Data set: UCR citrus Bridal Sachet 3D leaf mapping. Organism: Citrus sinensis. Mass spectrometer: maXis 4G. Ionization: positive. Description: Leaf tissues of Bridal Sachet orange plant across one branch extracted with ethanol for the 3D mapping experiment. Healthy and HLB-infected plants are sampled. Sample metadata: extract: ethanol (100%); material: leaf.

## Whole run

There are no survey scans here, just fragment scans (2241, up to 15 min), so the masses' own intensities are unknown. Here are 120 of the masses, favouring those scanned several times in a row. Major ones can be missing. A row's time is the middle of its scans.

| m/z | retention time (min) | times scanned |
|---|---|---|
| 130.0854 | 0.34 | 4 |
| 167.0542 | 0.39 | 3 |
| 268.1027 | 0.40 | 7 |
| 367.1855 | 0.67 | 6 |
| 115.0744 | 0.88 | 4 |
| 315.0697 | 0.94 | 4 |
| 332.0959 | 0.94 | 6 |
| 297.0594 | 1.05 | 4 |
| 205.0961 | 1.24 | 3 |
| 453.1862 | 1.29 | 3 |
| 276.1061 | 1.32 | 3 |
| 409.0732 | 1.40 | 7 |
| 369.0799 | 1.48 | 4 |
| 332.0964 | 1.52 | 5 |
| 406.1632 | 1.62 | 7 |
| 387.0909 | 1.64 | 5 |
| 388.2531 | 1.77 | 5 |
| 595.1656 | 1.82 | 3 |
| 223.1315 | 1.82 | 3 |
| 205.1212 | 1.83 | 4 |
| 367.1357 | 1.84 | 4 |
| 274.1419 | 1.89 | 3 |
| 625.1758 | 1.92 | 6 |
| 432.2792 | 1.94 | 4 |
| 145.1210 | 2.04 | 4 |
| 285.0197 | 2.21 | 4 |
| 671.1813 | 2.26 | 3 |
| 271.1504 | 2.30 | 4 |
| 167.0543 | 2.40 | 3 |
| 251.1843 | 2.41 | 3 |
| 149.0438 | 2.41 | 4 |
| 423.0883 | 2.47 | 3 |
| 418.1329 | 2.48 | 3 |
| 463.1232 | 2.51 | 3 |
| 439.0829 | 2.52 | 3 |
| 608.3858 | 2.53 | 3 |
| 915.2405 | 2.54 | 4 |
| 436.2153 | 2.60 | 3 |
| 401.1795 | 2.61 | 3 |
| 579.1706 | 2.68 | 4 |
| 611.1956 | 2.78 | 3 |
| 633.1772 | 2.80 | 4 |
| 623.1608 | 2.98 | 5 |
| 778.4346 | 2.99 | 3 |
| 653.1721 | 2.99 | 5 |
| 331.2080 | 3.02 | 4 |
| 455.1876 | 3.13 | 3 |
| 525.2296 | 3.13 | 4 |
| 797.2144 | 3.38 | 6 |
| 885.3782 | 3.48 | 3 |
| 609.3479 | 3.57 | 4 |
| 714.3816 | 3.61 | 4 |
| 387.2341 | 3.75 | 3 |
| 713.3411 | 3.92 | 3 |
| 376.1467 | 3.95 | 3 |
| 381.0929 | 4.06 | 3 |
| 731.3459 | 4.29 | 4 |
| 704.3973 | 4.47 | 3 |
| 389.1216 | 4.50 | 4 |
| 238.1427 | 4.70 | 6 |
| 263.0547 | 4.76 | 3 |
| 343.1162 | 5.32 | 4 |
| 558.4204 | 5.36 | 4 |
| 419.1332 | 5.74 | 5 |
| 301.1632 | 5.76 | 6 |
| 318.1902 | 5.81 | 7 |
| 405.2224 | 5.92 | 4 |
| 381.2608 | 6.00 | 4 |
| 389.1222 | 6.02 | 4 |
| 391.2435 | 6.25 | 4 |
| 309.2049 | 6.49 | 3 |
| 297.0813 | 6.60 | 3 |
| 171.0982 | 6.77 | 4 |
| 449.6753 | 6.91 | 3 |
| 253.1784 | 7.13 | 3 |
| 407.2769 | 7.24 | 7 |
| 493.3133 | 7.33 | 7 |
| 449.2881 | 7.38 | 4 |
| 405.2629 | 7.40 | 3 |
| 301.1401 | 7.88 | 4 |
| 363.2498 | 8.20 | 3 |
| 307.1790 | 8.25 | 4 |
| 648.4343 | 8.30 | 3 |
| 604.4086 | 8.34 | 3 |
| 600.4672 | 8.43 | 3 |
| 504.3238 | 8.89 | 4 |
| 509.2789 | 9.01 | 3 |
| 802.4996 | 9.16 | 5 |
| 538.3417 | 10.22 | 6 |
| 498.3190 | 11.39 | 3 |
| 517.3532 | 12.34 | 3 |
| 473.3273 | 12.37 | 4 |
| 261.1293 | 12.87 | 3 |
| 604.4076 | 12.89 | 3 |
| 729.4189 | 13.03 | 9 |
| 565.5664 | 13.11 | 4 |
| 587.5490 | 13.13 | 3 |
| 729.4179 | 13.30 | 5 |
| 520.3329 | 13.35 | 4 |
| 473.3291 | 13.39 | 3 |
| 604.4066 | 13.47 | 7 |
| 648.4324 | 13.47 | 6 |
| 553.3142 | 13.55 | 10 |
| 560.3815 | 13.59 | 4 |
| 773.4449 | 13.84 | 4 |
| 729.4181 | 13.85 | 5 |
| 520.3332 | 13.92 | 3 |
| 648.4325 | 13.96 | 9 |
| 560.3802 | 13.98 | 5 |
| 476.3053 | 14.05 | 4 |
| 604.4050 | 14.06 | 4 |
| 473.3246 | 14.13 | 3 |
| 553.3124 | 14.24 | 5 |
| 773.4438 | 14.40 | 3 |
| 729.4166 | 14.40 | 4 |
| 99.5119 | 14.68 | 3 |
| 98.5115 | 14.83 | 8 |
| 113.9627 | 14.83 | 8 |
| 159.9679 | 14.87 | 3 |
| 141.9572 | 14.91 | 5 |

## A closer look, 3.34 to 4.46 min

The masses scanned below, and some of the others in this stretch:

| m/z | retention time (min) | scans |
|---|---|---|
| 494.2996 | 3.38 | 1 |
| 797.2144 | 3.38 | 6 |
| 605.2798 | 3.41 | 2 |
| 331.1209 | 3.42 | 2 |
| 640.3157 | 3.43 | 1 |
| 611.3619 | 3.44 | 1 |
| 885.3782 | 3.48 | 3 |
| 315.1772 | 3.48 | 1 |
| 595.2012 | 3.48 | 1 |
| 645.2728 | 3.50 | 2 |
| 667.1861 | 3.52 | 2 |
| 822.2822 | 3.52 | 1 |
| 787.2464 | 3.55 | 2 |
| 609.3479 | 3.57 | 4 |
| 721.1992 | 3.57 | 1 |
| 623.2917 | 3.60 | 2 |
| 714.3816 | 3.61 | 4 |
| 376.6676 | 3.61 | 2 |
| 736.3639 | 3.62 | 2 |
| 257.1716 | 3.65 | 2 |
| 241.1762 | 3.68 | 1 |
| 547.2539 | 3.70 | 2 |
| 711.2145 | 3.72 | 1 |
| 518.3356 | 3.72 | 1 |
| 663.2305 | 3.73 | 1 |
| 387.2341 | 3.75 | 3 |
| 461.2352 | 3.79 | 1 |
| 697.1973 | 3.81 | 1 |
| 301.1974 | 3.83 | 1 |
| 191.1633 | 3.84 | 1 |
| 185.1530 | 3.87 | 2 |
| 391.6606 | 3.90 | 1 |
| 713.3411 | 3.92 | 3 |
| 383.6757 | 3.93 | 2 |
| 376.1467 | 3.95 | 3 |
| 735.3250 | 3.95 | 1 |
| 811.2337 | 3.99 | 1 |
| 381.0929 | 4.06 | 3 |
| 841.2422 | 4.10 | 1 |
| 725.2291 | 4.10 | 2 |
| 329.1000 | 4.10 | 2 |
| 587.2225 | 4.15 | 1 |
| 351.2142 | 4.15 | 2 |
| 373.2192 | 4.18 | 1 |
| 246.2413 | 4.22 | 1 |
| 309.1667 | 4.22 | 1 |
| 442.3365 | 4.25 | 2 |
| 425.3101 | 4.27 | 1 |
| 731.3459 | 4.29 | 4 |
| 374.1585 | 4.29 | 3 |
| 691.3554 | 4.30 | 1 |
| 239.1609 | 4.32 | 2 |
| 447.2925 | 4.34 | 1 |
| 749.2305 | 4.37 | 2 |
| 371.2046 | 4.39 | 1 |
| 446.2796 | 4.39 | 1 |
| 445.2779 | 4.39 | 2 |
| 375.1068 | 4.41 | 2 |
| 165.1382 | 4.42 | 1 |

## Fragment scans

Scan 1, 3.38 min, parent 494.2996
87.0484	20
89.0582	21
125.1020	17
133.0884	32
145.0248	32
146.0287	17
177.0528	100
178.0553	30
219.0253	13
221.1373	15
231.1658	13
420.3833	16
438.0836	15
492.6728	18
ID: Low-mass fragments fit 89.0582 C4H9O2+. Often a marker: 89.0582 (polyethylene glycol unit); isomers are possible.

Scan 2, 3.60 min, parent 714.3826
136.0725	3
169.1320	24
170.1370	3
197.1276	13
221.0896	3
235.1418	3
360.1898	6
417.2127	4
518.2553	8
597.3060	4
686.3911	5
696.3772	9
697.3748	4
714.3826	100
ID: Fragment formulas: 197.1276 C10H17N2O2+, 169.1320 C9H17N2O+. Likely formula C35H51N7O9 ([M+H]+, ion C35H52N7O9+). Confidence 0.94. Class: Carboxylic acids and derivatives.
Ranked candidates for C35H51N7O9 [M+H]+: CC(C)C1NC(=O)C2CCCN2C(=O)C(C(C)C)NC(=O)C2CCCN2C(=O)C(C(C)O)NC(=O)CNC(=O)C(Cc2ccc(O)cc2)NC1=O (in silico), p=0.21; not listed, p=0.79

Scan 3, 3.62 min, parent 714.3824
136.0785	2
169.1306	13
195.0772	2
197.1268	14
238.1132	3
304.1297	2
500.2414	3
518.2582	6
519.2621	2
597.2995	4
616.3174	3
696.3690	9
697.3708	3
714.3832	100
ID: Fragment formulas: 696.3690 C35H50N7O8+, 197.1268 C10H17N2O2+. Likely formula C35H51N7O9 ([M+H]+, ion C35H52N7O9+). Confidence 0.95. Class: Carboxylic acids and derivatives.
Ranked candidates for C35H51N7O9 [M+H]+: CC(C)C1NC(=O)C2CCCN2C(=O)C(C(C)C)NC(=O)C2CCCN2C(=O)C(C(C)O)NC(=O)CNC(=O)C(Cc2ccc(O)cc2)NC1=O (in silico), p=0.21; not listed, p=0.79

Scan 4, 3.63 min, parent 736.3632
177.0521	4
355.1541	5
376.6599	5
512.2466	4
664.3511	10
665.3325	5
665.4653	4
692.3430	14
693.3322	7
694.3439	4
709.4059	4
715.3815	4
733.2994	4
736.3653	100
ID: Elutes with scan 2, and together they fit one molecule, C35H51N7O9, as [M+H]+ there and [M+Na]+ here. So this ion is probably C35H51N7NaO9+.

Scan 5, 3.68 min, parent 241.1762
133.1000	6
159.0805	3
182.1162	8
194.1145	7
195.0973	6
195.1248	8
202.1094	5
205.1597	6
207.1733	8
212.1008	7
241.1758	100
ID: Composition C12H26NaO3+; not identified further. This ion alone may not settle the call.

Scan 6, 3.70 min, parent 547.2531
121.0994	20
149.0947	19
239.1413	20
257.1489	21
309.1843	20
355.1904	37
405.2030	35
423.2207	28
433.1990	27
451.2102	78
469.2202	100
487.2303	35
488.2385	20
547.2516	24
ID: Peaks explained: 469.2202 C27H33O7+, 451.2102 C27H31O6+. Ion formula probably C29H39O10+. Confidence 0.83.

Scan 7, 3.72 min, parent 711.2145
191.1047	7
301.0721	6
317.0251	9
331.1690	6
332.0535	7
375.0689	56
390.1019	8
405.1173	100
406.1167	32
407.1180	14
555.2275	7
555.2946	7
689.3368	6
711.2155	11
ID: Ion formula probably C32H39O18+. This scan alone may not settle the call. Confidence 0.83.

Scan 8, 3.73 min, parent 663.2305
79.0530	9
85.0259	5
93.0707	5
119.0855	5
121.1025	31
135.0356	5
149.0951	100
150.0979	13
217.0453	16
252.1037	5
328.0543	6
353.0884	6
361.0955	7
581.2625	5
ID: Low-mass fragments fit 119.0855 C9H11+, 93.0707 C7H9+.

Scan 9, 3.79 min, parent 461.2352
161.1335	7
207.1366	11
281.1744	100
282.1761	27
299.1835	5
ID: Formula candidates: C27H33N4OS+, score 0.09. Neutral losses: C6H12O6 to 281.1744.

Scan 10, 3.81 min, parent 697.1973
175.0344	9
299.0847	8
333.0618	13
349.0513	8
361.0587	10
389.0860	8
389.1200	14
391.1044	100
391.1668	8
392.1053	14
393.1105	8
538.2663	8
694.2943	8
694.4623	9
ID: Peaks explained: 389.1200 C20H21O8+, 333.0618 C16H13O8+. Ion formula probably C31H37O18+. Confidence 0.67.
Ranked candidates for C31H36O18 [M+H]+: COc1cc(-c2oc3c(OC)c(O)c(OC)c(OC)c3c(=O)c2OC2OC(COC(=O)CC(C)(O)CC(=O)O)C(O)C(O)C2O)ccc1O, p=0.14; not listed, p=0.86

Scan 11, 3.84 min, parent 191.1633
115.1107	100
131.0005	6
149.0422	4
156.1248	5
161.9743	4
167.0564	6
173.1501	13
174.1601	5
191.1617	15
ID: Likely formula C10H22O3 ([M+H]+, ion C10H23O3+). This scan alone may not settle the call. Confidence 0.91.

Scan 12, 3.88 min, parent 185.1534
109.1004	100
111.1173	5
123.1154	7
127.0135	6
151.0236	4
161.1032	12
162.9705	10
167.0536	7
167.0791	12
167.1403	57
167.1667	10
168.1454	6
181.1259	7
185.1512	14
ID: Composition C11H21O2+; not identified further. This scan alone may not settle the call.

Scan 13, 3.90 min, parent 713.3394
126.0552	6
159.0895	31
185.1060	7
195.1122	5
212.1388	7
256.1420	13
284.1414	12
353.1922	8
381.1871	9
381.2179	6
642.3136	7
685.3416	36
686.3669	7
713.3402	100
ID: Likely formula C37H44N8O7 ([M+H]+, ion C37H45N8O7+). Confidence 0.92. Class: Carboxylic acids and derivatives. This scan alone may not settle the call.
Ranked candidates for C37H44N8O7 [M+H]+: CC1NC(=O)CNC(=O)CNC(=O)C(Cc2ccccc2)NC(=O)C(Cc2c[nH]c3ccccc23)NC(=O)C2CCCN2C(=O)C2CCCN2C1=O (in silico), p=0.19; not listed, p=0.81

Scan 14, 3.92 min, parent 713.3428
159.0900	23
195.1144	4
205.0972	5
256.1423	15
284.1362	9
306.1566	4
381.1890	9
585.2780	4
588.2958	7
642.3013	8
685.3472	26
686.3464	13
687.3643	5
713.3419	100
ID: Assigned product ions: 685.3472 C36H45N8O6+, 642.3013 C34H40N7O6+, 256.1423 C15H18N3O+, 205.0972 C11H13N2O2+, 195.1144 C15H15+, 159.0900 C10H11N2+. Likely formula C37H44N8O7 ([M+H]+, ion C37H45N8O7+). Confidence 0.95. Class: Carboxylic acids and derivatives.
Ranked candidates for C37H44N8O7 [M+H]+: CC1NC(=O)CNC(=O)CNC(=O)C(Cc2ccccc2)NC(=O)C(Cc2c[nH]c3ccccc23)NC(=O)C2CCCN2C(=O)C2CCCN2C1=O (in silico), p=0.21; not listed, p=0.79

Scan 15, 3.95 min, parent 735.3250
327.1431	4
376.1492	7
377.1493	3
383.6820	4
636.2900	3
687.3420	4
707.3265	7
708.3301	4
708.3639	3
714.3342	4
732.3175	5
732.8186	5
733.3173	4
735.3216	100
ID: Appears at about the same time as scan 13, and together they fit one molecule, C37H44N8O7, as [M+H]+ there and [M+Na]+ here. That would make the ion C37H44N8NaO7+.

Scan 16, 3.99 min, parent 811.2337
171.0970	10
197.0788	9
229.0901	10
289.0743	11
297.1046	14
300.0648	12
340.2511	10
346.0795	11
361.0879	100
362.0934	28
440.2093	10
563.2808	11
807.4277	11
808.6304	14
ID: Ion formula probably C36H43O21+. This scan alone may not settle the call. Confidence 0.63.

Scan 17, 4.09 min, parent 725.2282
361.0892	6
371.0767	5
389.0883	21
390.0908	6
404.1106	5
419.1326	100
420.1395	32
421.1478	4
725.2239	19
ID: Peaks explained: 419.1326 C21H23O9+, 371.0767 C19H15O8+, 361.0892 C18H17O8+. Tentatively Natsudaidain 3-(4-O-3-hydroxy-3-methylglutaroylglucoside), COc1ccc(-c2oc3c(OC)c(OC)c(OC)c(OC)c3c(=O)c2OC2OC(CO)C(OC(=O)CC(C)(O)CC(=O)O)C(O)C2O)cc1OC or a related isomer (C33H40O18, [M+H]+). Confidence 0.52. Class: Flavonoids.
Ranked candidates for C33H40O18 [M+H]+: Natsudaidain 3-(4-O-3-hydroxy-3-methylglutaroylglucoside), COc1ccc(-c2oc3c(OC)c(OC)c(OC)c(OC)c3c(=O)c2OC2OC(CO)C(OC(=O)CC(C)(O)CC(=O)O)C(O)C2O)cc1OC, p=0.43; COc1ccc(-c2oc3c(OC)c(OC)c(OC)c(OC)c3c(=O)c2OC2OC(COC(=O)CC(C)(O)CC(=O)O)C(O)C(O)C2O)cc1OC, p=0.36; not listed, p=0.21

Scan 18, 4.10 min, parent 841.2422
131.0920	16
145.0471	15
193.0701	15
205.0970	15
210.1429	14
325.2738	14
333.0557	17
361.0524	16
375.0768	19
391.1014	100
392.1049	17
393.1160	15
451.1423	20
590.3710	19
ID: Ion formula probably C37H45O22+. This scan alone may not settle the call. Confidence 0.76.

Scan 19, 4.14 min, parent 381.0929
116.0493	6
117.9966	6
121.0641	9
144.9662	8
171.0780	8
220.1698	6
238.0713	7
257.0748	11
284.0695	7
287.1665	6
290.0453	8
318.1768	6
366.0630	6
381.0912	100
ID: Ion formula probably C19H18NaO7+. This scan alone may not settle the call.

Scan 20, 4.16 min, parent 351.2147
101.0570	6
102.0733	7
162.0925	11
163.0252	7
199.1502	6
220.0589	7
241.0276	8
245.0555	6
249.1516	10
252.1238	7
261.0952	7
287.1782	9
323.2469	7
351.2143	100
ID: Ion formula probably C20H31O5+. This scan alone may not settle the call.

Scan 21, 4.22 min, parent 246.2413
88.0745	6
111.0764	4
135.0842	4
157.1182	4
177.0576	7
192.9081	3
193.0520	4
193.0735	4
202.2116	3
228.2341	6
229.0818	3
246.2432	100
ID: Ion formula probably C14H32NO2+.

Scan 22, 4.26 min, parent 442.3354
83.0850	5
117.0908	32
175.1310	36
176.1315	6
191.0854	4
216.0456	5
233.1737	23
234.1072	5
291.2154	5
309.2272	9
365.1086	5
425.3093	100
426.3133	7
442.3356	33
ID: Assigned product ions: 425.3093 C21H45O8+, 175.1310 C9H19O3+. Tentatively PPG (7), CC(O)COC(C)COC(C)COC(C)COC(C)COC(C)COC(C)CO or a related isomer (C21H44O8, [M+NH4]+). Confidence 0.55. Class: Organooxygen compounds.
Ranked candidates for C21H44O8 [M+NH4]+: PPG (7), CC(O)COC(C)COC(C)COC(C)COC(C)COC(C)COC(C)CO, p=0.22; OCCCOCCCOCCCOCCCOCCCOCCCOCCCO, p=0.10; CC(O)COCC(C)OCC(C)OCC(C)OCC(C)OCC(C)OCC(C)O, p=0.05; not listed, p=0.63

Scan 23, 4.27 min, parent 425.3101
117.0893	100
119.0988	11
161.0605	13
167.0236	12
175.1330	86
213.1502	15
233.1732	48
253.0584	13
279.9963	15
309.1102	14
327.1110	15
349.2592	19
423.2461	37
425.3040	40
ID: Appears at about the same time as scan 22, and together they fit one molecule, C21H44O8, as [M+NH4]+ there and [M+H]+ here. Fragments: 349.2592 C18H37O6+, 233.1732 C12H25O4+, 175.1330 C9H19O3+, 117.0893 C6H13O2+. Likely PPG (7), CC(O)COC(C)COC(C)COC(C)COC(C)COC(C)COC(C)CO (C21H44O8, [M+H]+). Confidence 0.83. Class: Organooxygen compounds.
Ranked candidates for C21H44O8 [M+H]+: PPG (7), CC(O)COC(C)COC(C)COC(C)COC(C)COC(C)COC(C)CO, p=0.83; not listed, p=0.17

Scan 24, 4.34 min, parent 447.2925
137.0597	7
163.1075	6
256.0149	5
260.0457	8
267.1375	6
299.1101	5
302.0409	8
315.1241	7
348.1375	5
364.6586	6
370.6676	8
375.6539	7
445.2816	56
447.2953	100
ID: Comes out with scan 23, and the two masses fit one molecule, C21H44O8, as [M+H]+ there and [M+Na]+ here. So this ion is probably C21H44NaO8+.

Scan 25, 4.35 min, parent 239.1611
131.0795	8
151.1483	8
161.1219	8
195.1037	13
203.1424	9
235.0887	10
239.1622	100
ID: Composition C12H24NaO3+; not identified further. This ion alone may not settle the call.

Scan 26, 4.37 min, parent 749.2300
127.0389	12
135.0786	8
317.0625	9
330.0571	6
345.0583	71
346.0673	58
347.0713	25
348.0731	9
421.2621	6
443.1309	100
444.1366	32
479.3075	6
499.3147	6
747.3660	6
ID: Fragments: 443.1309 C23H23O9+, 345.0583 C17H13O8+, 317.0625 C16H13O7+, 127.0389 C6H7O3+. Ion formula probably C35H41O18+. Confidence 0.81.

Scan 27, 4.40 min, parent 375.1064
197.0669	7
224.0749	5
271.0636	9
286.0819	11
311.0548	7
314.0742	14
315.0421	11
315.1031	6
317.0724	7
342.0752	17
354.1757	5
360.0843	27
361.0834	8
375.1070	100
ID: Likely formula C19H18O8 ([M+H]+, ion C19H19O8+).

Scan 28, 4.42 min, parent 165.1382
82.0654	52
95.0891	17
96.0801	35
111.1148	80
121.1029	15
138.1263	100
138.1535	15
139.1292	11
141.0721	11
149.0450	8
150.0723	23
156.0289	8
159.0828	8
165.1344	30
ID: Likely formula C10H16N2 ([M+H]+, ion C10H17N2+). This scan alone may not settle the call. Confidence 0.78.
Ranked candidates for C10H16N2 [M+H]+: 2,5-diisocyano-2,4-dimethylhexane, [C-]#[N+]C(C)C(C)CC(C)(C)[N+]#[C-], p=0.06; 2,5-diisocyano-2,5-dimethylhexane, [C-]#[N+]C(C)(C)CCC(C)(C)[N+]#[C-], p=0.04; not listed, p=0.90

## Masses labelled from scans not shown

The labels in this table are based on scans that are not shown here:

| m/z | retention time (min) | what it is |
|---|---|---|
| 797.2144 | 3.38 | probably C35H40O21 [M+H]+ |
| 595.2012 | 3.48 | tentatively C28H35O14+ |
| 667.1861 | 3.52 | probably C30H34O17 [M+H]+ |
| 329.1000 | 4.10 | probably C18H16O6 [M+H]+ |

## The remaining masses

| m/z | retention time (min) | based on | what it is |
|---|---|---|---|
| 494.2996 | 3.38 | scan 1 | unknown |
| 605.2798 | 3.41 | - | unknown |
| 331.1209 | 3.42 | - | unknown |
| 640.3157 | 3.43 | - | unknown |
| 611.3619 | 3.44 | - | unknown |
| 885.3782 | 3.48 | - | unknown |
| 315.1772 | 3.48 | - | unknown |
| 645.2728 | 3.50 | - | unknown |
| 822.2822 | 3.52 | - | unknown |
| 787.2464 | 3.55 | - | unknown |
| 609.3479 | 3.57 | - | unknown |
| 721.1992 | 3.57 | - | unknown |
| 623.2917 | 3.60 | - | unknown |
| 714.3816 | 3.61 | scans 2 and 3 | probably C35H51N7O9 [M+H]+ |
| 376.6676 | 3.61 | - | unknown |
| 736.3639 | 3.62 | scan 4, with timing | probably [M+Na]+ of the molecule that gives 714.3816 (C35H51N7O9) |
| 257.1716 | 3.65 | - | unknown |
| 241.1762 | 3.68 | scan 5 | probably C12H26NaO3+ |
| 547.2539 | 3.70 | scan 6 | tentatively C29H39O10+ |
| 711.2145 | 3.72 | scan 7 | tentatively C32H39O18+ |
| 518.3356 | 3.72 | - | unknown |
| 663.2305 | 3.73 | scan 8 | unknown |
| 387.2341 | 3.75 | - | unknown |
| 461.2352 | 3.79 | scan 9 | unknown |
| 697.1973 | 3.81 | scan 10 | tentatively C31H37O18+ |
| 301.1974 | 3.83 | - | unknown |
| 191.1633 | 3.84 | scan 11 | probably C10H22O3 [M+H]+ |
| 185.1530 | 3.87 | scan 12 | probably C11H21O2+ |
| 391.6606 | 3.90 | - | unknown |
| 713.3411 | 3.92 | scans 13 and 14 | probably C37H44N8O7 [M+H]+ |
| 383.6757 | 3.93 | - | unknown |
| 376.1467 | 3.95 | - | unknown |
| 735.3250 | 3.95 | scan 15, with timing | probably [M+Na]+ of the molecule that gives 713.3411 (C37H44N8O7) |
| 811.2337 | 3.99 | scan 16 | tentatively C36H43O21+ |
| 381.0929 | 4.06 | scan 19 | tentatively C19H18NaO7+ |
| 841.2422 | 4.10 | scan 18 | tentatively C37H45O22+ |
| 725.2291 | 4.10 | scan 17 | tentatively Natsudaidain 3-(4-O-3-hydroxy-3-methylglutaroylglucoside) or an isomer, C33H40O18 [M+H]+ |
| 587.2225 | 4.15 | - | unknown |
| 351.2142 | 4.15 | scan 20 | tentatively C20H31O5+ |
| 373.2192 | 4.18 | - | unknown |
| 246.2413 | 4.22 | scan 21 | tentatively C14H32NO2+ |
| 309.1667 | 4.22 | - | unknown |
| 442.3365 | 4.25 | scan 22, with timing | probably [M+NH4]+ of the molecule that gives 425.3101 (likely PPG (7)), usually a lab contaminant |
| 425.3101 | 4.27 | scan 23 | likely PPG (7), C21H44O8 [M+H]+, usually a lab contaminant |
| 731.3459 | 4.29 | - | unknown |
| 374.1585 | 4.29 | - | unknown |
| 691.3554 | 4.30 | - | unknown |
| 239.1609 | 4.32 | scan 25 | probably C12H24NaO3+ |
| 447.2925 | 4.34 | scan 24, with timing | probably [M+Na]+ of the molecule that gives 425.3101 (likely PPG (7)), usually a lab contaminant |
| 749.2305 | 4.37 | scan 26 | tentatively C35H41O18+ |
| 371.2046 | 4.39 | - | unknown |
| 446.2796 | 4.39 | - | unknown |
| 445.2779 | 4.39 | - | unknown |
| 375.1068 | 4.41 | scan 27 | probably C19H18O8 [M+H]+ |
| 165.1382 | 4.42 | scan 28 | probably C10H16N2 [M+H]+ |

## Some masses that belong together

- At 3.61 min, 2 masses probably come from one molecule, C35H51N7O9: 714.3816 [M+H]+ and 736.3639 [M+Na]+.
- At 3.92 min, 2 masses probably come from one molecule, C37H44N8O7: 713.3411 [M+H]+ and 735.3250 [M+Na]+.
- At 4.27 min, 3 masses probably come from one molecule, likely PPG (7) (C21H44O8), usually a lab contaminant: 425.3101 [M+H]+, 447.2925 [M+Na]+ and 442.3365 [M+NH4]+.